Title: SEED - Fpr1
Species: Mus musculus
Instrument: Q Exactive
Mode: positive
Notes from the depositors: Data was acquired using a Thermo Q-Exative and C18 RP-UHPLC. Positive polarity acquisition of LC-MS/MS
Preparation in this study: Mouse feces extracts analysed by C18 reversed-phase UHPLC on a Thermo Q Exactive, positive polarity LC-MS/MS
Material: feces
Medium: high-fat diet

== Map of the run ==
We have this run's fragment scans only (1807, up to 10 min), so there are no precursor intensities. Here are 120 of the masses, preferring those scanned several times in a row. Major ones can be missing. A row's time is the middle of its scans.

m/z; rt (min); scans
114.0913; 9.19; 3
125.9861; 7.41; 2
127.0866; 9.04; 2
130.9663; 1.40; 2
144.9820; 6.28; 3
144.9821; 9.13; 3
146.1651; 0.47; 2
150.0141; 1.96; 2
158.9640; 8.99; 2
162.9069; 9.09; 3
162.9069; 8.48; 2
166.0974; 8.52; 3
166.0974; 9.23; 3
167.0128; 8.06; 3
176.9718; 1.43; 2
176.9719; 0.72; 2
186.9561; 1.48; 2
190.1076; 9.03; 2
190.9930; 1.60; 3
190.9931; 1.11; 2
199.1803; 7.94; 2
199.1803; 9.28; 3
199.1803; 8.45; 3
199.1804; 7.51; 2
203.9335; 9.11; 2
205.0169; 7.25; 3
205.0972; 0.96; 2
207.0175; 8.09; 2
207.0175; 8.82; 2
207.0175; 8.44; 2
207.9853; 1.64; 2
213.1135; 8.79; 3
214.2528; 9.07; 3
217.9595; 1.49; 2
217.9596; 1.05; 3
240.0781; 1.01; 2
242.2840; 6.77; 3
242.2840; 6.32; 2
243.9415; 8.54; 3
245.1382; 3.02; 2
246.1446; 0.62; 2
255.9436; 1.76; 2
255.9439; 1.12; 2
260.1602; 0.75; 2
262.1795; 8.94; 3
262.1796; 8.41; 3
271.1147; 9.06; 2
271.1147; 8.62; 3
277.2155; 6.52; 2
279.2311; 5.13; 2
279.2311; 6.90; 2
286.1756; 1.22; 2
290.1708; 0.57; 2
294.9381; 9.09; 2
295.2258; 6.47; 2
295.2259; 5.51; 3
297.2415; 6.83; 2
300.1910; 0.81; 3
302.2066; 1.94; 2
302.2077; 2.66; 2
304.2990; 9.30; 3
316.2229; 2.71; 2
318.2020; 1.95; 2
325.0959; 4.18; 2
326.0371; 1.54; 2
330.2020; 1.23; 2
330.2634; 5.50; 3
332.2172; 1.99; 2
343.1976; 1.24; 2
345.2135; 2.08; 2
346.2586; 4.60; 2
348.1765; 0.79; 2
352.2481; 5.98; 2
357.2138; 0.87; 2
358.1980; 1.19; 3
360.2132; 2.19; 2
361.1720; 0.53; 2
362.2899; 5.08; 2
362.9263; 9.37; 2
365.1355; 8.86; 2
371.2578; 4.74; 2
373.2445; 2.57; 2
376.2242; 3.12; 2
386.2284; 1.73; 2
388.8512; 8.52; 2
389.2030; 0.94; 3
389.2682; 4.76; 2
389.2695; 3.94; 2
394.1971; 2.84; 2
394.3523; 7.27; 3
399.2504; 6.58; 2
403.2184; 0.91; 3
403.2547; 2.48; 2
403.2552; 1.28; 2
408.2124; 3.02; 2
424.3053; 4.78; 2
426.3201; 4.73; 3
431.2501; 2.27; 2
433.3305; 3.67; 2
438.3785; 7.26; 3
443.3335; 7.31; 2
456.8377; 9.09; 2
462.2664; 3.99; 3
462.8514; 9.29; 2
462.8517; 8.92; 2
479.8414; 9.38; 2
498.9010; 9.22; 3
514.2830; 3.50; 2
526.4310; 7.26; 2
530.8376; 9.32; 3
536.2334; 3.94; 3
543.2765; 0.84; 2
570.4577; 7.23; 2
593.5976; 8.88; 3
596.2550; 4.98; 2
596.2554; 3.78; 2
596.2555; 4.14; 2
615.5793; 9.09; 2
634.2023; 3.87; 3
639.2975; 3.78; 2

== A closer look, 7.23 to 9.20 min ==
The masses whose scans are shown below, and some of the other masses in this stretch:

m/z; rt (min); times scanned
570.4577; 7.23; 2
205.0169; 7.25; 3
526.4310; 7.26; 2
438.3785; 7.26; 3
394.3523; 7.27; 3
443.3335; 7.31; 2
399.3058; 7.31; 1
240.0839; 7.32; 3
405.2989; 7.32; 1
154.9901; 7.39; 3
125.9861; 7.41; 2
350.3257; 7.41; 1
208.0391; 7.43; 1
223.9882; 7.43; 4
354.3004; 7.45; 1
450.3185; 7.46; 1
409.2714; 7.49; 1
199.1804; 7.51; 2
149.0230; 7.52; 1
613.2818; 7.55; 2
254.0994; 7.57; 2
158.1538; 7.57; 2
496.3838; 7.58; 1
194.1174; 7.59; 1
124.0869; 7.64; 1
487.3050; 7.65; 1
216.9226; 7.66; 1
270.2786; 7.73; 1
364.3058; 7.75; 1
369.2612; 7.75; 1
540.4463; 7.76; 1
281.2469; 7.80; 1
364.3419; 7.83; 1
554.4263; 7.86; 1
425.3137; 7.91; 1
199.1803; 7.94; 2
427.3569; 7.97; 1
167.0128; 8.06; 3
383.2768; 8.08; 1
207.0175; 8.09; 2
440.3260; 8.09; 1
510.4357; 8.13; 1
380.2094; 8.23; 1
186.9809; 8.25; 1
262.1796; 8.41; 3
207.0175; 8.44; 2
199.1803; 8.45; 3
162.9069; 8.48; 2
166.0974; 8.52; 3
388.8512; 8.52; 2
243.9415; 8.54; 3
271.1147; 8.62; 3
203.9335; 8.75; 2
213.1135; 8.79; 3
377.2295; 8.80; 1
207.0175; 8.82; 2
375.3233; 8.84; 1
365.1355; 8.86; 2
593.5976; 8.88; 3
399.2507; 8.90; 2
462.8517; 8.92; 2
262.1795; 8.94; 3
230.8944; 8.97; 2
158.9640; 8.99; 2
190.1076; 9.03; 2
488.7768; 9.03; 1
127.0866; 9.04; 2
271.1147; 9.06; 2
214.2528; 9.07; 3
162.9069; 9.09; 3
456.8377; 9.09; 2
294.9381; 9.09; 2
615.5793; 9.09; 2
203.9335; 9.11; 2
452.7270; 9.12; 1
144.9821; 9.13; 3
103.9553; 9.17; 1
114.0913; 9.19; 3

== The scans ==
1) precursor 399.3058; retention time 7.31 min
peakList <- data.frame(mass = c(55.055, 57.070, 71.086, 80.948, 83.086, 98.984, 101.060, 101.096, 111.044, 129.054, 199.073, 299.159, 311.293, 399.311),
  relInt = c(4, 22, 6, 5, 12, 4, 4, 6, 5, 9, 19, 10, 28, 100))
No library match. No formula scored well. Small ions: 111.044 C6H7O2+, 101.096 C6H13O+, 101.060 C5H9O2+, 83.086 C6H11+, 71.086 C5H11+, 57.070 C4H9+, 55.055 C4H7+.

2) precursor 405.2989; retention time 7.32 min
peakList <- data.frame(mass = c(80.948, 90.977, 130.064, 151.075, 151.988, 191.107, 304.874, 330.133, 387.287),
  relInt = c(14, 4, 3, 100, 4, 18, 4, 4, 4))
Composition C25H41O4+; not identified further.
Possible structures for C25H40O4 [M+H]+ (probability): 0.21 11'-Carboxy-gamma-chromanol, Cc1c(O)cc2c(c1C)OC(C)(CCCC(C)CCCC(C)CCC(=O)O)CC2 | 0.79 other
Peak assignments: m/z 191.107 C12H15O2+ | m/z 151.075 C9H11O2+

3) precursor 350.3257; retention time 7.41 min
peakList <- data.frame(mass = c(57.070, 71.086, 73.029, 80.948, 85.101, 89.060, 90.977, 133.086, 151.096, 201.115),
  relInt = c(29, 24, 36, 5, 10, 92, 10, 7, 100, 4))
[M+NH4]+ of C19H40O4; a weak lead is 2-[2-(2-tridecoxyethoxy)ethoxy]ethanol, CCCCCCCCCCCCCOCCOCCOCCO or something close to it. Class: Organooxygen compounds.
Peak assignments: m/z 151.096 C6H15O4+ | m/z 85.101 C6H13+ | m/z 73.029 C3H5O2+ | m/z 71.086 C5H11+ | m/z 57.070 C4H9+

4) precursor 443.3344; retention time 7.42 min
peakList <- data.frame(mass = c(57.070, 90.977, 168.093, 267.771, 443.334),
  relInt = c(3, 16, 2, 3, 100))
Composition C23H48NaO6+; not identified further. Another ion of the same compound would help confirm this.

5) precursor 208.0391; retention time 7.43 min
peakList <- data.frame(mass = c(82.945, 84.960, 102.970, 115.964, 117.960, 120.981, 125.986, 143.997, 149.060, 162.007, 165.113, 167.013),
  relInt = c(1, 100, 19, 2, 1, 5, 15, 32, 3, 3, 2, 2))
Likely calcium adduct ion: CaC7H10N3O2+.

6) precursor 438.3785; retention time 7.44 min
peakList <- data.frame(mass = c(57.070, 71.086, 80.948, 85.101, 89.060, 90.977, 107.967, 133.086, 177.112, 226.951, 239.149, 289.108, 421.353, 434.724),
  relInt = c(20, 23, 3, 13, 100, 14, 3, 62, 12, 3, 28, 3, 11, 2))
C23H52NO6+; most likely C23H48O6 as [M+NH4]+. No structure assigned. Class: Organooxygen compounds.
Peak assignments: m/z 421.353 C23H49O6+ (NH3 lost) | m/z 239.149 C10H23O6+ | m/z 85.101 C6H13+ | m/z 71.086 C5H11+ | m/z 57.070 C4H9+

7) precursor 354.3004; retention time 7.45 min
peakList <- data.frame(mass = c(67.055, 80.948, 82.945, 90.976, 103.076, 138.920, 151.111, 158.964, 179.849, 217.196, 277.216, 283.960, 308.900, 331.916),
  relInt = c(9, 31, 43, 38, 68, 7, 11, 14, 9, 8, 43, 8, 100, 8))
Ion formula probably C21H40NO3+. This scan alone may not settle the call. Much of the strong signal is not assigned to this ion.

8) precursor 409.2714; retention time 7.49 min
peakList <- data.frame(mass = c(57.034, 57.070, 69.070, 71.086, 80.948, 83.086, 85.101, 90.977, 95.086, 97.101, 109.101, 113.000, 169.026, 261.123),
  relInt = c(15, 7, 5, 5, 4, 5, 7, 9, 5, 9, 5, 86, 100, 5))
C20H42O6P+; most likely C20H41O6P as [M+H]+. No structure assigned.
Possible structures for C20H41O6P [M+H]+ (probability): 0.19 CCCCCCCCCCCCCCCC1OCC(COP(=O)(O)OC)O1 (in silico) | 0.81 other
Peak assignments: m/z 169.026 C4H10O5P+ | m/z 113.000 CH6O4P+ | m/z 109.101 C8H13+ | m/z 97.101 C7H13+ | m/z 95.086 C7H11+ | m/z 85.101 C6H13+ | m/z 83.086 C6H11+ | m/z 71.086 C5H11+ | m/z 69.070 C5H9+ | m/z 57.070 C4H9+ | m/z 57.034 C3H5O+

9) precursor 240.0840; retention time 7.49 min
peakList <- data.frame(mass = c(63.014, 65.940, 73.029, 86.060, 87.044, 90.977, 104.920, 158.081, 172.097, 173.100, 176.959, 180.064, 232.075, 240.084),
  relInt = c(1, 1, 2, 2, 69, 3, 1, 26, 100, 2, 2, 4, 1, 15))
Ion formula probably C9H15NNaO5+. Another ion of the same compound would help confirm this.
Peak assignments: m/z 240.084 C9H15NNaO5+ (precursor) | m/z 172.097 C8H14NO3+ (CHNaO2 lost) | m/z 158.081 C7H12NO3+ (C2H3NaO2 lost) | m/z 87.044 C4H7O2+

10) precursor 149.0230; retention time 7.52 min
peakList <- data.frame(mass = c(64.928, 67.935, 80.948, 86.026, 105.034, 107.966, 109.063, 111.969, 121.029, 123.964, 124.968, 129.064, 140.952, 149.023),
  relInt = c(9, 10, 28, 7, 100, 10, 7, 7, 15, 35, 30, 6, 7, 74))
Ion formula probably C8H5O3+.
Peak assignments: m/z 149.023 C8H5O3+ (precursor) | m/z 121.029 C7H5O2+ (CO lost) | m/z 105.034 C7H5O+ (CO2 lost)

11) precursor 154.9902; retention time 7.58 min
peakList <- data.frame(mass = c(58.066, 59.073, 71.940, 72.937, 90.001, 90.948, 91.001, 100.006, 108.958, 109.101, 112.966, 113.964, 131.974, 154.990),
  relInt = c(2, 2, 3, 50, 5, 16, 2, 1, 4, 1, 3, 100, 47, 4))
Likely inorganic or metal-containing ion.

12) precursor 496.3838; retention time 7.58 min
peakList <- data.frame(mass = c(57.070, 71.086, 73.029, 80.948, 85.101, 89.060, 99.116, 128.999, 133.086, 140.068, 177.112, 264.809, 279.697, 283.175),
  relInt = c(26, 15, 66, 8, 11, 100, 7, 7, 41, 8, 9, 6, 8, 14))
C25H54NO8+; most likely C25H50O8 as [M+NH4]+. No structure assigned. Class: Carboxylic acids and derivatives.
Possible structures for C25H50O8 [M+NH4]+ (probability): 0.18 CCCCCCCCCCCCOCCOCCOCCOCCOCCOCCOC=O (in silico) | 0.82 other
Peak assignments: m/z 283.175 C12H27O7+ | m/z 177.112 C8H17O4+ | m/z 133.086 C6H13O3+ | m/z 99.116 C7H15+ | m/z 89.060 C4H9O2+ | m/z 85.101 C6H13+ | m/z 73.029 C3H5O2+ | m/z 71.086 C5H11+ | m/z 57.070 C4H9+

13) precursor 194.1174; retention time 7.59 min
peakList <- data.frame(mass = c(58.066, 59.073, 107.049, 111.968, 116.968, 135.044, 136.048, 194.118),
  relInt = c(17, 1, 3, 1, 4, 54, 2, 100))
Tentatively (4-carboxyphenyl)methyl-trimethylazanium, C[N+](C)(C)Cc1ccc(C(=O)O)cc1 (C11H16NO2, [M]+).
Possible structures for C11H16NO2 [M]+ (probability): 0.58 (4-carboxyphenyl)methyl-trimethylazanium, C[N+](C)(C)Cc1ccc(C(=O)O)cc1 | 0.06 (3-carboxyphenyl)methyl-trimethylazanium, C[N+](C)(C)Cc1cccc(C(=O)O)c1 | 0.36 other
Peak assignments: m/z 194.118 C11H16NO2+ (precursor) | m/z 135.044 C8H7O2+ (C3H9N lost) | m/z 107.049 C7H7O+ (C4H9NO lost) | m/z 58.066 C3H8N+

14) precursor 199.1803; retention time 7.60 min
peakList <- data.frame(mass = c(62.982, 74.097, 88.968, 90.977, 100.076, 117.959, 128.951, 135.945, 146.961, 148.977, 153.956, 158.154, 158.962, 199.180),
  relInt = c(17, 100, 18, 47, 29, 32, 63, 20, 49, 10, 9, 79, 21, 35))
Ion formula probably C11H23N2O+. Much of the strong signal is not assigned to this ion.

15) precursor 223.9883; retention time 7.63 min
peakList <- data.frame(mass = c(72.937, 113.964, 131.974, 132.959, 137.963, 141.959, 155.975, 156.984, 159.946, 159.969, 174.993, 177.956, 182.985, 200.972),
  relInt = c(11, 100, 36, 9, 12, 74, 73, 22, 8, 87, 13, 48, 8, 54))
Likely inorganic or metal-containing ion.

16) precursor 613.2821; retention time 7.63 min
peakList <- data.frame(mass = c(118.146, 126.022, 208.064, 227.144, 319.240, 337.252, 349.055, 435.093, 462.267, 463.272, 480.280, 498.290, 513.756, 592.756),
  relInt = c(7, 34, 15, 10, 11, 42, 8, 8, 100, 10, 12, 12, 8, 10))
[M+NH4]+ of C26H45NO10S2; a weak lead is 3-Sulfocholyltaurine, CC(CCC(=O)NCCS(=O)(=O)O)C1CCC2C3C(O)CC4CC(OS(=O)(=O)O)CCC4(C)C3CC(O)C12C or something close to it. Class: Steroids and steroid derivatives.
Possible structures for C26H45NO10S2 [M+NH4]+ (probability): 0.28 3-Sulfocholyltaurine, CC(CCC(=O)NCCS(=O)(=O)O)C1CCC2C3C(O)CC4CC(OS(=O)(=O)O)CCC4(C)C3CC(O)C12C | 0.14 CC(CCC(=O)NCCS(=O)(=O)O)C1CCC2C3C(OS(=O)(=O)O)CC4CC(O)CCC4(C)C3CC(O)C12C | 0.03 CC(CCC(=O)NCCS(=O)(=O)O)C1CCC2C3C(O)CC4CC(O)CCC4(C)C3CC(OS(=O)(=O)O)C12C (in silico) | 0.55 other
Peak assignments: m/z 498.290 C23H48NO6S2+ | m/z 462.267 C22H40NO9+ | m/z 319.240 C16H35N2O2S+ | m/z 208.064 C7H14NO4S+ | m/z 126.022 C2H8NO3S+

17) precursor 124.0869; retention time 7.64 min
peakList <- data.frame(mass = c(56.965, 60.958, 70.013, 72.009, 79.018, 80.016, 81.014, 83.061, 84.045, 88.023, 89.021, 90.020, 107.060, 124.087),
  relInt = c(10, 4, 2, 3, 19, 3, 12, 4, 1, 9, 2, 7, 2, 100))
Ion formula probably C6H10N3+.

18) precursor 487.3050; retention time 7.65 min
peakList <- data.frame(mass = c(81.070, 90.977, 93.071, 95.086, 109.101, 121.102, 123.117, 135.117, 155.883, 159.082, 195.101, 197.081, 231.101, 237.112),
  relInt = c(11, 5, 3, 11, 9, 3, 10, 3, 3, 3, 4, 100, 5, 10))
Composition C29H43O6+; not identified further. Class: Prenol lipids.
Peak assignments: m/z 237.112 C13H17O4+ | m/z 231.101 C14H15O3+ | m/z 197.081 C10H13O4+ | m/z 123.117 C9H15+ | m/z 109.101 C8H13+ | m/z 95.086 C7H11+ | m/z 81.070 C6H9+

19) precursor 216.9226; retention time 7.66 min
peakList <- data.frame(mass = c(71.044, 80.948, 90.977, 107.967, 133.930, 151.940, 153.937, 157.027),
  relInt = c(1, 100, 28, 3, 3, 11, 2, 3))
Likely salt cluster ion: C2H2O4ClNa4+.

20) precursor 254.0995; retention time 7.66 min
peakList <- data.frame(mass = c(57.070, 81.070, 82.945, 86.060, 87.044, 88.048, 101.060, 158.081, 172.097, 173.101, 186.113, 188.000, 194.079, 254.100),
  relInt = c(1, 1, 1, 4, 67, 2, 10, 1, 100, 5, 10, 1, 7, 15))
Tentatively 2-[acetyl(2-acetyloxyethyl)amino]ethyl acetate, CC(=O)OCCN(CCOC(C)=O)C(C)=O (C10H17NO5, [M+Na]+). Class: Carboxylic acids and derivatives.
Possible structures for C10H17NO5 [M+Na]+ (probability): 0.65 2-[acetyl(2-acetyloxyethyl)amino]ethyl acetate, CC(=O)OCCN(CCOC(C)=O)C(C)=O | 0.35 other
Peak assignments: m/z 254.100 C10H17NNaO5+ (precursor) | m/z 194.079 C8H13NNaO3+ (C2H4O2 lost) | m/z 186.113 C9H16NO3+ (CHNaO2 lost) | m/z 172.097 C8H14NO3+ (C2H3NaO2 lost) | m/z 101.060 C5H9O2+ | m/z 87.044 C4H7O2+

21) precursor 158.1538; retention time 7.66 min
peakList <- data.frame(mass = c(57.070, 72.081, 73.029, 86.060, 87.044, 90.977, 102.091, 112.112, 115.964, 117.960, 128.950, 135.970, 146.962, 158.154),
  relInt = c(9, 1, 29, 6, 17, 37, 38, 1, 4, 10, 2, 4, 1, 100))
Ion formula probably C9H20NO+.

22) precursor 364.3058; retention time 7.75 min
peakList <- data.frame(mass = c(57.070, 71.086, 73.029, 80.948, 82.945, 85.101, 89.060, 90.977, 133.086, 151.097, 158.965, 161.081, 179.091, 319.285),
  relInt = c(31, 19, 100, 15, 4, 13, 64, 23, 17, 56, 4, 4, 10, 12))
[M+NH4]+ of C19H38O5; probably 2-[2-(2-dodecoxyethoxy)ethoxy]ethyl formate, CCCCCCCCCCCCOCCOCCOCCOC=O or a near isomer. Class: Carboxylic acids and derivatives.
Peak assignments: m/z 319.285 C18H39O4+ (CH3NO lost) | m/z 179.091 C7H15O5+ | m/z 151.097 C6H15O4+ | m/z 85.101 C6H13+ | m/z 73.029 C3H5O2+ | m/z 71.086 C5H11+ | m/z 57.070 C4H9+

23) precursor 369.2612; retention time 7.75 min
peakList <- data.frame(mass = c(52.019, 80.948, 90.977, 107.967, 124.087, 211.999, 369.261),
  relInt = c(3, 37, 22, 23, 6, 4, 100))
Appears at about the same time as scan 22, and together they fit one molecule, C19H38O5, as [M+NH4]+ there and [M+Na]+ here. So this ion is probably C19H38NaO5+.

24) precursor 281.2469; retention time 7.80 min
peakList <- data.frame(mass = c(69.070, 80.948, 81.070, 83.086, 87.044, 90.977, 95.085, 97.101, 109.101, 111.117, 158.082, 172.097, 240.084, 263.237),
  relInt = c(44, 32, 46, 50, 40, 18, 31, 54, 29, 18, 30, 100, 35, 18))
Ion formula probably C18H33O2+.
Peak assignments: m/z 263.237 C18H31O+ (H2O lost) | m/z 111.117 C8H15+ | m/z 109.101 C8H13+ | m/z 97.101 C7H13+ | m/z 95.085 C7H11+ | m/z 87.044 C4H7O2+ | m/z 83.086 C6H11+ | m/z 81.070 C6H9+ | m/z 69.070 C5H9+

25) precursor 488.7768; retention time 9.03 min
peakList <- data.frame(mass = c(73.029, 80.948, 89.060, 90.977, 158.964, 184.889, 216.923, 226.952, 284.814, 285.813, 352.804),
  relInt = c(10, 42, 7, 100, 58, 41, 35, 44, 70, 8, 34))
Likely inorganic or metal-containing ion.

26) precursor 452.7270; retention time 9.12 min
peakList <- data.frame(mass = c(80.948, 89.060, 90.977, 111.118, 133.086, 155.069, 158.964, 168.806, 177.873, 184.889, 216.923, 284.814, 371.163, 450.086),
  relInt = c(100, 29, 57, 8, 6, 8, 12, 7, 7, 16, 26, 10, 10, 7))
Likely inorganic or metal-containing ion.

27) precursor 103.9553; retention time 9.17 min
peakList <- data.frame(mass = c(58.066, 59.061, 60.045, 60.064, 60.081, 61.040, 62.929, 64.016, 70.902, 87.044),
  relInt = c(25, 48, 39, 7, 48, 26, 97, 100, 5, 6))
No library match. No formula scored well.

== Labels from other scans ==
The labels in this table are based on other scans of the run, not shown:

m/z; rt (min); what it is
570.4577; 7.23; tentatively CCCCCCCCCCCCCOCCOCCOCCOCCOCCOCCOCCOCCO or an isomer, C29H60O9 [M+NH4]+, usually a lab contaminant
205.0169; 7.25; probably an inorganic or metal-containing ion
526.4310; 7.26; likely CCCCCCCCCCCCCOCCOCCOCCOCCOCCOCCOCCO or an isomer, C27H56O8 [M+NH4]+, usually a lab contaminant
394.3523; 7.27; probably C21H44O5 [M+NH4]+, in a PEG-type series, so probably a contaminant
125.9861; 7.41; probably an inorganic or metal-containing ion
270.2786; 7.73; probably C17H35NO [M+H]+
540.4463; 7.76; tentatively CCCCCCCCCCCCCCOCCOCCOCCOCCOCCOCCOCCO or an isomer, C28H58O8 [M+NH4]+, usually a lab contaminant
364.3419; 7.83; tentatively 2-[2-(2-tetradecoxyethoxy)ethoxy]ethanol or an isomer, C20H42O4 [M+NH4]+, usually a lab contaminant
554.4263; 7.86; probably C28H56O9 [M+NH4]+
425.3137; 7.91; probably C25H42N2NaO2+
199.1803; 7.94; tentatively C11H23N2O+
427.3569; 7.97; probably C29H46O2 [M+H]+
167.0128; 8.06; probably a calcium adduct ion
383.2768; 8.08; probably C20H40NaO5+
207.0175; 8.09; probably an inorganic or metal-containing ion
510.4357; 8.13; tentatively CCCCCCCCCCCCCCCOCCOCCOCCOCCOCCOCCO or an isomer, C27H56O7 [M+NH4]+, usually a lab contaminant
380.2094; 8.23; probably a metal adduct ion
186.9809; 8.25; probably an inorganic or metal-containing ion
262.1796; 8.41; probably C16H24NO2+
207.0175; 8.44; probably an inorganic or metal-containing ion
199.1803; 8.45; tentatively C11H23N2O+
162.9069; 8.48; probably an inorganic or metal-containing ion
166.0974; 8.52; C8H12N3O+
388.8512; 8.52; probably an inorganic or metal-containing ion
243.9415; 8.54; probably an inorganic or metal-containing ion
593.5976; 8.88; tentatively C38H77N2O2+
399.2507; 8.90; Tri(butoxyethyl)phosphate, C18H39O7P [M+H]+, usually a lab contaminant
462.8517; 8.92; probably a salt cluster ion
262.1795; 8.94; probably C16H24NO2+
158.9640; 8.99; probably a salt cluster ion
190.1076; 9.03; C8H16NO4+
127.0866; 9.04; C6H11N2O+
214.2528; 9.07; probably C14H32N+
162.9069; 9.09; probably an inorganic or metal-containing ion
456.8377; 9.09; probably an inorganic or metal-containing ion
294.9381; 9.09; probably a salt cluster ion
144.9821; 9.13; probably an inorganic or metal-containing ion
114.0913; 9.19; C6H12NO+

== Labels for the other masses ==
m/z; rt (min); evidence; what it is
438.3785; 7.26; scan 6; probably C23H48O6 [M+NH4]+, in a PEG-type series, so probably a contaminant
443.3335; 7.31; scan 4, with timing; probably [M+Na]+ of the molecule that gives 438.3785 (C23H48O6), in a PEG-type series, so probably a contaminant
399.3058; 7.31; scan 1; unassigned
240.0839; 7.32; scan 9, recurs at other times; tentatively C9H15NNaO5+ (perhaps background, or a peak's tail)
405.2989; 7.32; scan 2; C25H41O4+
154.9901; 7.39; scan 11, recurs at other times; probably an inorganic or metal-containing ion (perhaps background, or a peak's tail)
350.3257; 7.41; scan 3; tentatively 2-[2-(2-tridecoxyethoxy)ethoxy]ethanol or an isomer, C19H40O4 [M+NH4]+, usually a lab contaminant
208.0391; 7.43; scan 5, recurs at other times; probably a calcium adduct ion (perhaps background, or a peak's tail)
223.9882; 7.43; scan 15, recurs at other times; probably an inorganic or metal-containing ion (perhaps background, or a peak's tail)
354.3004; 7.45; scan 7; tentatively C21H40NO3+ (the spectrum may be mixed)
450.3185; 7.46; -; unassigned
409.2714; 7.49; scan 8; probably C20H41O6P [M+H]+
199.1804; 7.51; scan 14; tentatively C11H23N2O+ (the spectrum may be mixed)
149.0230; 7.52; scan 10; tentatively C8H5O3+
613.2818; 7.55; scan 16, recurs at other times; tentatively 3-Sulfocholyltaurine or an isomer, C26H45NO10S2 [M+NH4]+ (perhaps background, or a peak's tail)
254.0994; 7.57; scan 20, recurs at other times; tentatively 2-[acetyl(2-acetyloxyethyl)amino]ethyl acetate, C10H17NO5 [M+Na]+, usually a lab contaminant (perhaps background, or a peak's tail)
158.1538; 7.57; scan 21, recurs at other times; tentatively C9H20NO+ (perhaps background, or a peak's tail)
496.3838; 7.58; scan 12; probably C25H50O8 [M+NH4]+
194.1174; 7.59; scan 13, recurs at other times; tentatively (4-carboxyphenyl)methyl-trimethylazanium, C11H16NO2 [M]+, usually a lab contaminant (perhaps background, or a peak's tail)
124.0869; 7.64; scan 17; tentatively C6H10N3+
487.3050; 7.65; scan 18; C29H43O6+
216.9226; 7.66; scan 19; probably a salt cluster ion
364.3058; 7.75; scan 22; likely 2-[2-(2-dodecoxyethoxy)ethoxy]ethyl formate or an isomer, C19H38O5 [M+NH4]+, usually a lab contaminant
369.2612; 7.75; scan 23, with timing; probably [M+Na]+ of the molecule that gives 364.3058 (likely 2-[2-(2-dodecoxyethoxy)ethoxy]ethyl formate or an isomer), usually a lab contaminant
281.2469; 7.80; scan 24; tentatively C18H33O2+
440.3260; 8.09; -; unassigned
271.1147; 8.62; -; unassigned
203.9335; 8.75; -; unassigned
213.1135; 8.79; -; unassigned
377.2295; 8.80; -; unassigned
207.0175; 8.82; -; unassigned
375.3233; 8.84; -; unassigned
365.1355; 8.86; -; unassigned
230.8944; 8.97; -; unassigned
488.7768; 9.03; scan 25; probably an inorganic or metal-containing ion
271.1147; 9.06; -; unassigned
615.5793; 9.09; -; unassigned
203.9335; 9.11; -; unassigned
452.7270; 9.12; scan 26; probably an inorganic or metal-containing ion
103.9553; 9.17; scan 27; unassigned

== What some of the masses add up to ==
- At 7.26 min, 2 masses probably come from one molecule, C23H48O6, in a PEG-type series, so probably a contaminant: 438.3785 [M+NH4]+ and 443.3335 [M+Na]+.
- At 7.75 min, 2 masses probably come from one molecule, likely 2-[2-(2-dodecoxyethoxy)ethoxy]ethyl formate or an isomer (C19H38O5), usually a lab contaminant: 364.3058 [M+NH4]+ and 369.2612 [M+Na]+.